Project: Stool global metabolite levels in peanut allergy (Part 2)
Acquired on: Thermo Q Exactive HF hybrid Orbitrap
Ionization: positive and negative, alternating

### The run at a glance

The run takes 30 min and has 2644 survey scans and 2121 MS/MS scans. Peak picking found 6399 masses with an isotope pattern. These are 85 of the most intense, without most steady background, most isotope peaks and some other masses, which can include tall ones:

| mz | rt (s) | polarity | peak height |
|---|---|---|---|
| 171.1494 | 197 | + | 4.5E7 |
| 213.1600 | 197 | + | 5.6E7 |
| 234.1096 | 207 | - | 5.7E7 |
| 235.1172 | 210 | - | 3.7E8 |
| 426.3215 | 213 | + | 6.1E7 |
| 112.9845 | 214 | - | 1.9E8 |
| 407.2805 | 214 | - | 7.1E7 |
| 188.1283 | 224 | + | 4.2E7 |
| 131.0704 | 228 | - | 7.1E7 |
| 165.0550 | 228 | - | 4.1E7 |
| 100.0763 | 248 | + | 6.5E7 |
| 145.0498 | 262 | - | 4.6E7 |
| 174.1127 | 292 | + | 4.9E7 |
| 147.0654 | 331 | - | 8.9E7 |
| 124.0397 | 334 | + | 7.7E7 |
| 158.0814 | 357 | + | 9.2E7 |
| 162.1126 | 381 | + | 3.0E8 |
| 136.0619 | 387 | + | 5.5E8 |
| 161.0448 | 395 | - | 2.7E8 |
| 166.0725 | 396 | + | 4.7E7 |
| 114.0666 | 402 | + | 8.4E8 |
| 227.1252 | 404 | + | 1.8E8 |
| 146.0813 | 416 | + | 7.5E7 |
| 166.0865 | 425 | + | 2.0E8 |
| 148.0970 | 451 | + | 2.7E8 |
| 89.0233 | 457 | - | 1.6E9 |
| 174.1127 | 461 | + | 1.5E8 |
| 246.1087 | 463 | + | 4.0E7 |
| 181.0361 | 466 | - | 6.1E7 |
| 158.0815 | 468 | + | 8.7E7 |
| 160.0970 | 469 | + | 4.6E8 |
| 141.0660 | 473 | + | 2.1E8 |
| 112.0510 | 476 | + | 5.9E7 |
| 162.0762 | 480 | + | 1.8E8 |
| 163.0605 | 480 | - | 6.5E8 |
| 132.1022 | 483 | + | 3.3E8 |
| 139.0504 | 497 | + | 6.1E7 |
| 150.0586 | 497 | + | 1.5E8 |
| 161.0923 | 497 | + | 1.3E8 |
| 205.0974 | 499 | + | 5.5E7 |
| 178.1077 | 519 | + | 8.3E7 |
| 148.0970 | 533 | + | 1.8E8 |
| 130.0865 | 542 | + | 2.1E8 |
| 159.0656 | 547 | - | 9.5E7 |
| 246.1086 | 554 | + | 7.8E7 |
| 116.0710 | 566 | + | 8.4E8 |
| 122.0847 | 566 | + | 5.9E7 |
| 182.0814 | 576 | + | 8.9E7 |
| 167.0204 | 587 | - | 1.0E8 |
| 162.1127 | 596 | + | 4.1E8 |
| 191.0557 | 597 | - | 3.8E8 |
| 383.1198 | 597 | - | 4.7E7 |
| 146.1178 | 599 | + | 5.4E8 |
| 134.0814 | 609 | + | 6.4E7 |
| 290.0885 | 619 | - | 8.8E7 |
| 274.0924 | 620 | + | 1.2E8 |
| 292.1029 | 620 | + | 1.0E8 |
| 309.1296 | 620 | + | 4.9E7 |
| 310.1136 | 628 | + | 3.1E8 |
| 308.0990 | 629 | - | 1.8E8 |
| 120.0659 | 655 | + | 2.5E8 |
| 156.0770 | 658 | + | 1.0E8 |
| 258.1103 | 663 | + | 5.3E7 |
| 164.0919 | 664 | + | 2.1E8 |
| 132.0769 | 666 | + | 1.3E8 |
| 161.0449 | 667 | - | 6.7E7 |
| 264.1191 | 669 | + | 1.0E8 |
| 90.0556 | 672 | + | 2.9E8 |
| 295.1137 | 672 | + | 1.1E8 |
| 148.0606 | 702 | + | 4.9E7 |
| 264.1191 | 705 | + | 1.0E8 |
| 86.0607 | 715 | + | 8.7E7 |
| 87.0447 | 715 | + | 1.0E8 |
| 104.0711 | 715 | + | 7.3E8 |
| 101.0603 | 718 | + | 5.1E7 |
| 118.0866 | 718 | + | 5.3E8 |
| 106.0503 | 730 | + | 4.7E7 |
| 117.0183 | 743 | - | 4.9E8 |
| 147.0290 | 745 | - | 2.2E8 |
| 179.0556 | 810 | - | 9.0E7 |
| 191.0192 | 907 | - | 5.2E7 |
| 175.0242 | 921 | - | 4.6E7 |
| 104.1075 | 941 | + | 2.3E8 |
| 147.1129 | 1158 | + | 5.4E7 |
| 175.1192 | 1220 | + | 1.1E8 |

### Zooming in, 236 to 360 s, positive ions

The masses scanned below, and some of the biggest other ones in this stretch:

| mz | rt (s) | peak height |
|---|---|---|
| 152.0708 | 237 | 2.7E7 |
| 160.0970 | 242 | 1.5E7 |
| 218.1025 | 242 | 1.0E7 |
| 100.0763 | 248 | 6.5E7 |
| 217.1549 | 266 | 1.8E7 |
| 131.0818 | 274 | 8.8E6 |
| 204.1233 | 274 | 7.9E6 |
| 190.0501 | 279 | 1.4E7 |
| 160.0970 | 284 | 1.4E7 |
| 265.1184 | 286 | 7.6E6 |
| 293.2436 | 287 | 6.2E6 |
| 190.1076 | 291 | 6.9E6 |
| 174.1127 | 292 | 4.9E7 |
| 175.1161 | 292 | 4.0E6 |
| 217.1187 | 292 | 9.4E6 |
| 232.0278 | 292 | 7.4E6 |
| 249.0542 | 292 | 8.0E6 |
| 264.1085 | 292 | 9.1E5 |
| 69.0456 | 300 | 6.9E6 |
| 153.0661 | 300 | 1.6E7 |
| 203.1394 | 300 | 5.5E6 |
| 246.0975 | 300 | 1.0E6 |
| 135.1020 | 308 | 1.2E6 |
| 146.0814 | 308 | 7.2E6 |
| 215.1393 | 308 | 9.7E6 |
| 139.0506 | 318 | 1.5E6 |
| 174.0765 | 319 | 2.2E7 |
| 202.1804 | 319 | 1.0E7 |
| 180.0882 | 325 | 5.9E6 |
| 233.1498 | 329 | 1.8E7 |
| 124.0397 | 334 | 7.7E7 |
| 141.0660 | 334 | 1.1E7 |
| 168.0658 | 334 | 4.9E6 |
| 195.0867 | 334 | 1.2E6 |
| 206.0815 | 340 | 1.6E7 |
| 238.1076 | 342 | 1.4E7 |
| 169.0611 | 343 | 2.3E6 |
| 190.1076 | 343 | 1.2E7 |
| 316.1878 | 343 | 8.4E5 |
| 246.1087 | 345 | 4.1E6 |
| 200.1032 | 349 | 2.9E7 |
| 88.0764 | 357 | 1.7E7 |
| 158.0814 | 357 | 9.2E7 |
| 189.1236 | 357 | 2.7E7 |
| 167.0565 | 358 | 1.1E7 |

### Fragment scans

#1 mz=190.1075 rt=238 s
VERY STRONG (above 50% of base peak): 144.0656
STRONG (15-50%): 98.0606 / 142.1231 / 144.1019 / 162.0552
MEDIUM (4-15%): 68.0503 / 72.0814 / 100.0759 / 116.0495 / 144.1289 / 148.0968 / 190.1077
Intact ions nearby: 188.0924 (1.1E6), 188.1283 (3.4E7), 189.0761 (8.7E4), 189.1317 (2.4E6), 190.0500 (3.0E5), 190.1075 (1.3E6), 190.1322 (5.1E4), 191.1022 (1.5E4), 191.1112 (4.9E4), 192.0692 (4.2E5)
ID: Ion formula C8H16NO4+; adduct and structure open. Confidence 0.99. Likely class: Carboxylic acids and derivatives.
Peak formulas, by exact mass:
m/z 190.1077 C8H16NO4+ (precursor)
m/z 148.0968 C6H14NO3+ (loss of C2H2O)
m/z 144.1019 C7H14NO2+ (loss of CH2O2)
m/z 144.0656 C6H10NO3+ (loss of C2H6O)
m/z 100.0759 C5H10NO+ (loss of C3H6O3)
m/z 98.0606 C5H8NO+ (loss of C3H8O3)
m/z 72.0814 C4H10N+
m/z 68.0503 C4H6N+

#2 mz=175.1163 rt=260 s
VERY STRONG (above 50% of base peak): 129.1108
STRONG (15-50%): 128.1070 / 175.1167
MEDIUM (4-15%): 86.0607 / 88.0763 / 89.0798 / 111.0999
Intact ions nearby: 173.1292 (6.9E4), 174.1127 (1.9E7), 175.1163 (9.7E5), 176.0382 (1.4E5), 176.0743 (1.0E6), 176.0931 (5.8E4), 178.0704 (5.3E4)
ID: Tentative composition C8H16NO3+. What was isolated is the M+1 isotope of that ion.

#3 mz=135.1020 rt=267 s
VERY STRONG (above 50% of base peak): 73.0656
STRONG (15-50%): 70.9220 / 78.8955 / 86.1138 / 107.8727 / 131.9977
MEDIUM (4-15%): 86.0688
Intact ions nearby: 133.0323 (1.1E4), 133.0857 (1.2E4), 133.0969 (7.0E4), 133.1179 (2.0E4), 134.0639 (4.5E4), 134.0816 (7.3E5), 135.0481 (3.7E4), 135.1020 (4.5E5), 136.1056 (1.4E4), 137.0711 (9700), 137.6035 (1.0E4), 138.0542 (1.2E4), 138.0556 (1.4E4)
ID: Ion C6H15O3+, likely [M+H]+ of C6H14O3; structure open. Some main peaks are unassigned, so the spectrum may be mixed.

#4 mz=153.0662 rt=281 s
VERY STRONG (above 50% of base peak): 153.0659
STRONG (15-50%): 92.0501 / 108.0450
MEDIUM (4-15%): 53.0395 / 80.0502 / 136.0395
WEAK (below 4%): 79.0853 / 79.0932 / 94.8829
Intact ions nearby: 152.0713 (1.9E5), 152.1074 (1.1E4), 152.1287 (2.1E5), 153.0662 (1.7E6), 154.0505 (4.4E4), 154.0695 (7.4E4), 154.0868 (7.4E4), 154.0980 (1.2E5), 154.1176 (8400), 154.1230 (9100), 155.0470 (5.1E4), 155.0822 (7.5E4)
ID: Likely N1-Methyl-4-pyridone-3-carboxamide, Cn1ccc(=O)c(C(N)=O)c1 (C7H8N2O2, [M+H]+). Confidence 0.74. Likely class: Pyridines and derivatives.
Ranked candidates for C7H8N2O2 [M+H]+:
74% N1-Methyl-4-pyridone-3-carboxamide, Cn1ccc(=O)c(C(N)=O)c1
19% N1-Methyl-2-pyridone-5-carboxamide, Cn1cc(C(N)=O)ccc1=O
7% something else
Peak formulas, by exact mass:
m/z 153.0659 C7H9N2O2+ (precursor)
m/z 136.0395 C7H6NO2+ (loss of NH3)
m/z 108.0450 C6H6NO+ (loss of CH3NO)
m/z 92.0501 C6H6N+ (loss of CH3NO2)
m/z 80.0502 C5H6N+ (loss of C2H3NO2)
m/z 53.0395 C4H5+

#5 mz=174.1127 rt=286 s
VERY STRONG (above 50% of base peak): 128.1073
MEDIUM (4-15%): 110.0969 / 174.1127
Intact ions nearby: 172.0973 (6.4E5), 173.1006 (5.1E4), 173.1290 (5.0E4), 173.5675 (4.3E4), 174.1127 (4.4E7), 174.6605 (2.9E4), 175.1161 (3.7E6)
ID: Ion C8H16NO3+, likely [M+H]+ of C8H15NO3; structure open. Confidence 0.98. Likely class: Carboxylic acids and derivatives.
Ranked candidates for C8H15NO3 [M+H]+:
44% 3-methyl-2-(2-oxopropylamino)butanoic acid, CC(=O)CNC(C(=O)O)C(C)C
7% 2,6,6-trimethylmorpholine-3-carboxylic acid, CC1OC(C)(C)CNC1C(=O)O
5% CC(C=O)NC(C(=O)O)C(C)C
44% something else
Peak formulas, by exact mass:
m/z 174.1127 C8H16NO3+ (precursor)
m/z 128.1073 C7H14NO+ (loss of CH2O2)
m/z 110.0969 C7H12N+ (loss of CH2O2 + H2O)

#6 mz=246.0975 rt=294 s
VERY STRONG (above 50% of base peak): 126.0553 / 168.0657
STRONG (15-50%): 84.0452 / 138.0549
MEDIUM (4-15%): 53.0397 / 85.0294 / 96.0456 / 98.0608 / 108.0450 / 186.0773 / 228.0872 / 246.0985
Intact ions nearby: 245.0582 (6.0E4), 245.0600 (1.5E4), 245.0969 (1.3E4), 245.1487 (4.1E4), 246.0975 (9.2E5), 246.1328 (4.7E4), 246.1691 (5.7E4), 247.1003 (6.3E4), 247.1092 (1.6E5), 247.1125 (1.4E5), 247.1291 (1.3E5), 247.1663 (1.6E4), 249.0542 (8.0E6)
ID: Ion formula C10H16NO6+; adduct and structure open. Confidence 1.00. Likely class: Organooxygen compounds.
Peak formulas, by exact mass:
m/z 246.0985 C10H16NO6+ (precursor)
m/z 228.0872 C10H14NO5+ (loss of H2O)
m/z 186.0773 C8H12NO4+ (loss of C2H4O2)
m/z 168.0657 C8H10NO3+ (loss of C2H6O3)
m/z 138.0549 C7H8NO2+
m/z 126.0553 C6H8NO2+
m/z 108.0450 C6H6NO+
m/z 98.0608 C5H8NO+
m/z 85.0294 C4H5O2+
m/z 84.0452 C4H6NO+

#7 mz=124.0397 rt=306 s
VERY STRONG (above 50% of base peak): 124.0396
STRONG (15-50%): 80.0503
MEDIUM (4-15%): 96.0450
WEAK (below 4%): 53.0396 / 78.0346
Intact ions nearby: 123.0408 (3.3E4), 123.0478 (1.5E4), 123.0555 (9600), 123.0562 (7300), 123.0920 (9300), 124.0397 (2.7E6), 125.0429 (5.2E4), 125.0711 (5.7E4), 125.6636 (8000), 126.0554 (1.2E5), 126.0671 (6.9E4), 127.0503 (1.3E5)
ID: Likely nicotinic acid, O=C(O)c1cccnc1 (C6H5NO2, [M+H]+). Confidence 0.87. Likely class: Pyridines and derivatives.
Ranked candidates for C6H5NO2 [M+H]+:
87% nicotinic acid, O=C(O)c1cccnc1
13% something else
Peak formulas, by exact mass:
m/z 124.0396 C6H6NO2+ (precursor)
m/z 96.0450 C5H6NO+ (loss of CO)
m/z 80.0503 C5H6N+ (loss of CO2)
m/z 78.0346 C5H4N+ (loss of CH2O2)
m/z 53.0396 C4H5+ (loss of C2HNO2)

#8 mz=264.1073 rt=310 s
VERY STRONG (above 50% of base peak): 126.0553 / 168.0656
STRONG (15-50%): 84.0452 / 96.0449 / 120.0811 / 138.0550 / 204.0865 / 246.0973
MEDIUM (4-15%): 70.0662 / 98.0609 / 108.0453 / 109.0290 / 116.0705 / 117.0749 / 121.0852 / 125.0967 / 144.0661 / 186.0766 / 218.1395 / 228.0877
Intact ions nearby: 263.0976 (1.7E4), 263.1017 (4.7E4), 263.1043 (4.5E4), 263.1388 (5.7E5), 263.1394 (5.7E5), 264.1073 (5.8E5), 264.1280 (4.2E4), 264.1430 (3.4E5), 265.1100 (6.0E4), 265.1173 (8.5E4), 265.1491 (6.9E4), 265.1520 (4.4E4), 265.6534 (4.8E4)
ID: Ion C10H18NO7+, likely [M+H]+ of C10H17NO7; structure open. Confidence 0.96. Likely class: Organooxygen compounds.
Ranked candidates for C10H17NO7 [M+H]+:
28% CC(=O)NC1C(O)OC(COC(C)=O)C(O)C1O
9% CC(=O)N(C(C)=O)C1C(O)OC(CO)C(O)C1O
63% something else
Peak formulas, by exact mass:
m/z 246.0973 C10H16NO6+ (loss of H2O)
m/z 228.0877 C10H14NO5+ (loss of 2 H2O)
m/z 204.0865 C8H14NO5+ (loss of C2H4O2)
m/z 186.0766 C8H12NO4+ (loss of C2H6O3)
m/z 168.0656 C8H10NO3+
m/z 144.0661 C6H10NO3+
m/z 138.0550 C7H8NO2+
m/z 126.0553 C6H8NO2+
m/z 125.0967 C8H13O+
m/z 121.0852 C5H13O3+
m/z 120.0811 C8H10N+
m/z 116.0705 C5H10NO2+
m/z 109.0290 C6H5O2+
m/z 108.0453 C6H6NO+
m/z 98.0609 C5H8NO+
m/z 96.0449 C5H6NO+
m/z 84.0452 C4H6NO+
m/z 70.0662 C4H8N+

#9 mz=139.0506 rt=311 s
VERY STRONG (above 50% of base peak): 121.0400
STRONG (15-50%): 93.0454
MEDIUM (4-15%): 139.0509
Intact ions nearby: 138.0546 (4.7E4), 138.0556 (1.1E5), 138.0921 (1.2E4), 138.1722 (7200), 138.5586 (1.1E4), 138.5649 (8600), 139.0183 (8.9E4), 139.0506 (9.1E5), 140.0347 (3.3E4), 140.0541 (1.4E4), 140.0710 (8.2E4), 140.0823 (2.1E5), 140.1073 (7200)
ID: Likely Urocanic acid, O=C(O)C=Cc1cnc[nH]1 or a close isomer (C6H6N2O2, [M+H]+). Confidence 0.73. Likely class: Azoles.
Ranked candidates for C6H6N2O2 [M+H]+:
39% Urocanic acid, O=C(O)C=Cc1cnc[nH]1
61% something else
Peak formulas, by exact mass:
m/z 139.0509 C6H7N2O2+ (precursor)
m/z 121.0400 C6H5N2O+ (loss of H2O)
m/z 93.0454 C5H5N2+ (loss of CH2O2)

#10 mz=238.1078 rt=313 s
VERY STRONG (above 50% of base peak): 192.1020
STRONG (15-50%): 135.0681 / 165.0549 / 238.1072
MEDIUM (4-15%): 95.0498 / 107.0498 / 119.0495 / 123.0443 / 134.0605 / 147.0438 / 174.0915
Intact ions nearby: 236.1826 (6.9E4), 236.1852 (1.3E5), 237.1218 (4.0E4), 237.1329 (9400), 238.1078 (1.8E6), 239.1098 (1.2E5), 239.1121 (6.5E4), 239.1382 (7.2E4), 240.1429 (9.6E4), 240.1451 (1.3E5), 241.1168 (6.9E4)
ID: [M+H]+ of C12H15NO4; a weak lead is 3-(4-hydroxyphenyl)-2-(2-oxopropylamino)propanoic acid, CC(=O)CNC(Cc1ccc(O)cc1)C(=O)O or something close to it. Confidence 0.51. Likely class: Carboxylic acids and derivatives.
Ranked candidates for C12H15NO4 [M+H]+:
37% 3-(4-hydroxyphenyl)-2-(2-oxopropylamino)propanoic acid, CC(=O)CNC(Cc1ccc(O)cc1)C(=O)O
63% something else
Peak formulas, by exact mass:
m/z 238.1072 C12H16NO4+ (precursor)
m/z 192.1020 C11H14NO2+ (loss of CH2O2)
m/z 174.0915 C11H12NO+ (loss of CH2O2 + H2O)
m/z 165.0549 C9H9O3+ (loss of C3H7NO)
m/z 147.0438 C9H7O2+ (loss of C3H9NO2)
m/z 135.0681 C8H9NO+•
m/z 134.0605 C8H8NO+
m/z 123.0443 C7H7O2+
m/z 119.0495 C8H7O+
m/z 107.0498 C7H7O+
m/z 95.0498 C6H7O+

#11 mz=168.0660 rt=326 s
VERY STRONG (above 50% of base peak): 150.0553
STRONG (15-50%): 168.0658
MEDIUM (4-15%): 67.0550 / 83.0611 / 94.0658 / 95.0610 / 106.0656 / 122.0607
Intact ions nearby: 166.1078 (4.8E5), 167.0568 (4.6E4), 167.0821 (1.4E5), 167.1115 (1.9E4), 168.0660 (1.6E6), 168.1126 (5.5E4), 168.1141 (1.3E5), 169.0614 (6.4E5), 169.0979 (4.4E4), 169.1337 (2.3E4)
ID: Ion C8H10NO3+, likely [M+H]+ of C8H9NO3; structure open. Confidence 0.99. Likely class: Pyridines and derivatives.
Ranked candidates for C8H9NO3 [M+H]+:
15% Pyridoxal, Cc1ncc(CO)c(C=O)c1O
85% something else
Peak formulas, by exact mass:
m/z 168.0658 C8H10NO3+ (precursor)
m/z 150.0553 C8H8NO2+ (loss of H2O)
m/z 122.0607 C7H8NO+ (loss of CH2O2)
m/z 106.0656 C7H8N+ (loss of CH2O3)
m/z 94.0658 C6H8N+ (loss of C2H2O3)
m/z 67.0550 C5H7+

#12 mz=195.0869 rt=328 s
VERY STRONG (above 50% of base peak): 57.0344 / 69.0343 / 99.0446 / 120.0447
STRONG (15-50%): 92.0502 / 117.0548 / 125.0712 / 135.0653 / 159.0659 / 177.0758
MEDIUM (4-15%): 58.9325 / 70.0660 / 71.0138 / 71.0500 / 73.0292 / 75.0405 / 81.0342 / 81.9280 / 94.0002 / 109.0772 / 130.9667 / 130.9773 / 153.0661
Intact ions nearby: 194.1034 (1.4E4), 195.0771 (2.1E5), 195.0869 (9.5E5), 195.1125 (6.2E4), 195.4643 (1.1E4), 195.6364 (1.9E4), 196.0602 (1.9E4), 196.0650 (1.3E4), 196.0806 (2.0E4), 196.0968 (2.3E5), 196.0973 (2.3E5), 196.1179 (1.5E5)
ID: Precursor loses H2O to 177.0758, 2 H2O to 159.0659, C2H4O2 to 135.0653. Small ions: 117.0548 C5H9O3+, 92.0502 C6H6N+, 73.0292 C3H5O2+, 71.0500 C4H7O+, 70.0660 C4H8N+, 57.0344 C3H5O+. Ranked ion formulas (unconfirmed): C8H11N4O2+ 0.28.

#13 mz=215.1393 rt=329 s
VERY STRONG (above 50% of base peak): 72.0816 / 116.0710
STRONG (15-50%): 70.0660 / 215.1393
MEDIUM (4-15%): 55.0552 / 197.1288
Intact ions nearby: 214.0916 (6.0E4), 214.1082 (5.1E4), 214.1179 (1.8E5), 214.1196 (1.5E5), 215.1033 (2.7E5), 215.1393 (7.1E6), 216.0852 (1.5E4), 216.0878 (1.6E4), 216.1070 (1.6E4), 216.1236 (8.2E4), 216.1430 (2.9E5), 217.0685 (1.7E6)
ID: [M+H]+ of C10H18N2O3; a weak lead is Valylproline, CC(C)C(N)C(=O)N1CCCC1C(=O)O or something close to it. Confidence 0.60. Likely class: Carboxylic acids and derivatives.
Peak formulas, by exact mass:
m/z 215.1393 C10H19N2O3+ (precursor)
m/z 197.1288 C10H17N2O2+ (loss of H2O)
m/z 116.0710 C5H10NO2+ (loss of C5H9NO)
m/z 72.0816 C4H10N+
m/z 70.0660 C4H8N+
m/z 55.0552 C4H7+

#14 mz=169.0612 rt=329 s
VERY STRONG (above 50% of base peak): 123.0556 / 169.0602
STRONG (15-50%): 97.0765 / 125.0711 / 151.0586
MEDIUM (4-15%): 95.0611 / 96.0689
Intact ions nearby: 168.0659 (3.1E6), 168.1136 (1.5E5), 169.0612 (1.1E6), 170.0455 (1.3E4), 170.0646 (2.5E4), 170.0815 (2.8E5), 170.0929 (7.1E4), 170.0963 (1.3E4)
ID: Ion C7H9N2O3+, likely [M+H]+ of C7H8N2O3; structure open. Confidence 0.95. Likely class: Azoles.
Ranked candidates for C7H8N2O3 [M+H]+:
31% 3-(1-methylimidazol-4-yl)-2-oxopropanoic acid, Cn1cnc(CC(=O)C(=O)O)c1
69% something else
Peak formulas, by exact mass:
m/z 169.0602 C7H9N2O3+ (precursor)
m/z 125.0711 C6H9N2O+ (loss of CO2)
m/z 123.0556 C6H7N2O+ (loss of CH2O2)
m/z 97.0765 C5H9N2+ (loss of C2O3)
m/z 95.0611 C5H7N2+ (loss of C2H2O3)

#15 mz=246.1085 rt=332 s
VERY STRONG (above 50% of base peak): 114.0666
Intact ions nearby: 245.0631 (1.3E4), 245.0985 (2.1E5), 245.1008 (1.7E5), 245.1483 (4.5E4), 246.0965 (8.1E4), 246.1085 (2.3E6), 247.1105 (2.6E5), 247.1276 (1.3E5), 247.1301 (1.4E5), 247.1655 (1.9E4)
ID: Ion formula C9H16N3O5+; adduct and structure open. Confidence 0.93.
Ranked candidates:
7% CC(O)c1cn(C2OC(CO)C(O)C2O)nn1 as [M+H]+
4% Zebularine, O=c1ncccn1C1OC(CO)C(O)C1O as [M+NH4]+
3% CC(O)c1ncn(C2OC(CO)C(O)C2O)n1 as [M+H]+
86% something else
Peak formulas, by exact mass:
m/z 114.0666 C4H8N3O+

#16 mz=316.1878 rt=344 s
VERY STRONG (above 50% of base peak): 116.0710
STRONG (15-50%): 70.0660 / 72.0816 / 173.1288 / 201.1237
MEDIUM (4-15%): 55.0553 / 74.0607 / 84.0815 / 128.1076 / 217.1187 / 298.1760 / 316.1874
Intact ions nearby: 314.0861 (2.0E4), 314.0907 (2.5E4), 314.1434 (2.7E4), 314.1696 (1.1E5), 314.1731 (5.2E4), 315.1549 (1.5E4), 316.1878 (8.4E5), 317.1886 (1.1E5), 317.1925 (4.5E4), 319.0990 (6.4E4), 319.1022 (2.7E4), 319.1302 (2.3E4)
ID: [M+H]+ of C14H25N3O5; a weak lead is Thr-Val-Pro, CC(C)C(NC(=O)C(N)C(C)O)C(=O)N1CCCC1C(=O)O or something close to it. Confidence 0.51. Likely class: Carboxylic acids and derivatives.
Ranked candidates for C14H25N3O5 [M+H]+:
24% Thr-Val-Pro, CC(C)C(NC(=O)C(N)C(C)O)C(=O)N1CCCC1C(=O)O
9% Val-Thr-Pro, CC(C)C(N)C(=O)NC(C(=O)N1CCCC1C(=O)O)C(C)O
67% something else
Peak formulas, by exact mass:
m/z 316.1874 C14H26N3O5+ (precursor)
m/z 298.1760 C14H24N3O4+ (loss of H2O)
m/z 217.1187 C9H17N2O4+ (loss of C5H9NO)
m/z 201.1237 C9H17N2O3+
m/z 173.1288 C8H17N2O2+
m/z 128.1076 C7H14NO+
m/z 116.0710 C5H10NO2+
m/z 84.0815 C5H10N+
m/z 74.0607 C3H8NO+
m/z 72.0816 C4H10N+
m/z 70.0660 C4H8N+
m/z 55.0553 C4H7+

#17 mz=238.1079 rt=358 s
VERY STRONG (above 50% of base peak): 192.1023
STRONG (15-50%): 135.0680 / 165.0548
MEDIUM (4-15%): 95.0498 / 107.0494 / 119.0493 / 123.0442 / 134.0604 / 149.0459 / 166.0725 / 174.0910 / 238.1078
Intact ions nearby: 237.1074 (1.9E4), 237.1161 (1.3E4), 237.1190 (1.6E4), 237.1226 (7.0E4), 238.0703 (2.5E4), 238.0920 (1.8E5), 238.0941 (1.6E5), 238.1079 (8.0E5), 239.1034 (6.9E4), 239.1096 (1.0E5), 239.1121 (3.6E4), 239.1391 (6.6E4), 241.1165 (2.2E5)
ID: [M+H]+ of C12H15NO4; a weak lead is 3-(4-hydroxyphenyl)-2-(2-oxopropylamino)propanoic acid, CC(=O)CNC(Cc1ccc(O)cc1)C(=O)O or something close to it. Confidence 0.51. Likely class: Carboxylic acids and derivatives.
Ranked candidates for C12H15NO4 [M+H]+:
37% 3-(4-hydroxyphenyl)-2-(2-oxopropylamino)propanoic acid, CC(=O)CNC(Cc1ccc(O)cc1)C(=O)O
63% something else
Peak formulas, by exact mass:
m/z 238.1078 C12H16NO4+ (precursor)
m/z 192.1023 C11H14NO2+ (loss of CH2O2)
m/z 174.0910 C11H12NO+ (loss of CH2O2 + H2O)
m/z 165.0548 C9H9O3+ (loss of C3H7NO)
m/z 135.0680 C8H9NO+•
m/z 134.0604 C8H8NO+
m/z 123.0442 C7H7O2+
m/z 119.0493 C8H7O+
m/z 107.0494 C7H7O+
m/z 95.0498 C6H7O+

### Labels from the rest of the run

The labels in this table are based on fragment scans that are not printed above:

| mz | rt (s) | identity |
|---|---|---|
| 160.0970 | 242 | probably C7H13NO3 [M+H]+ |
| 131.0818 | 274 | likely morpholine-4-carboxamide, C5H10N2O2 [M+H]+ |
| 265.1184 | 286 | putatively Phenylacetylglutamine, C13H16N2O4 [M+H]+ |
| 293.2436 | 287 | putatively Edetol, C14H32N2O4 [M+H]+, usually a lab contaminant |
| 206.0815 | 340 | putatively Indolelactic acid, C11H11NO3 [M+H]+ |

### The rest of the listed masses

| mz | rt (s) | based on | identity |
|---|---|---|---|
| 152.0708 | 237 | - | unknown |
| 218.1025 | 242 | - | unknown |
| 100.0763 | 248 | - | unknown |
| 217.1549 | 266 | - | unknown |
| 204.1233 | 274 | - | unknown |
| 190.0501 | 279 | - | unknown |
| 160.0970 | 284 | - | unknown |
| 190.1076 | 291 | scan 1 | C8H16NO4+ |
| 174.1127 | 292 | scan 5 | probably C8H15NO3 [M+H]+ |
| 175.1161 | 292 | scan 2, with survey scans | probably an isotope peak of 174.1127 |
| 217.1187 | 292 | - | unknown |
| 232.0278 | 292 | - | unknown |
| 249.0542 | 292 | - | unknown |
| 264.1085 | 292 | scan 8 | probably C10H17NO7 [M+H]+ |
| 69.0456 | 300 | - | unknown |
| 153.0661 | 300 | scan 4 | likely N1-Methyl-4-pyridone-3-carboxamide, C7H8N2O2 [M+H]+ |
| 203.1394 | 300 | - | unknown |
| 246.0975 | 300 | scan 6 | C10H16NO6+ |
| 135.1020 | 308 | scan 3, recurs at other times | probably C6H14O3 [M+H]+ (the spectrum may be mixed) (perhaps background, or a peak's tail) |
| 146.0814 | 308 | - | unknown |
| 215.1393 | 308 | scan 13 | tentatively Valylproline or an isomer, C10H18N2O3 [M+H]+ |
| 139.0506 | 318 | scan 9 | likely Urocanic acid or an isomer, C6H6N2O2 [M+H]+ |
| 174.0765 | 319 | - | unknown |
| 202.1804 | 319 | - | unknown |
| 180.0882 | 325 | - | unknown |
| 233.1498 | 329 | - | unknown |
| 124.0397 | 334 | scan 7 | likely nicotinic acid, C6H5NO2 [M+H]+ |
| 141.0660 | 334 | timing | probably [M+NH4]+ of the molecule that gives 124.0397 (likely nicotinic acid) |
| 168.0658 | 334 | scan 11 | probably C8H9NO3 [M+H]+ |
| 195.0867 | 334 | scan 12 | unknown |
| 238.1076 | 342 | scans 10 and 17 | tentatively 3-(4-hydroxyphenyl)-2-(2-oxopropylamino)propanoic acid or an isomer, C12H15NO4 [M+H]+ |
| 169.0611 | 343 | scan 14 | probably C7H8N2O3 [M+H]+ |
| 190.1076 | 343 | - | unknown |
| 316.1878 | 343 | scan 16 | tentatively Thr-Val-Pro or an isomer, C14H25N3O5 [M+H]+ |
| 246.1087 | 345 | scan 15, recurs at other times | C9H16N3O5+ (perhaps background, or a peak's tail) |
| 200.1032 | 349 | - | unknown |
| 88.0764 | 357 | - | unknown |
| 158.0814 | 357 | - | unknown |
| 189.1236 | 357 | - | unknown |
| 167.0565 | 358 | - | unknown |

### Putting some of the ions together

- At 334 s, 2 masses probably come from one molecule, likely nicotinic acid (C6H5NO2): 124.0397 [M+H]+ and 141.0660 [M+NH4]+.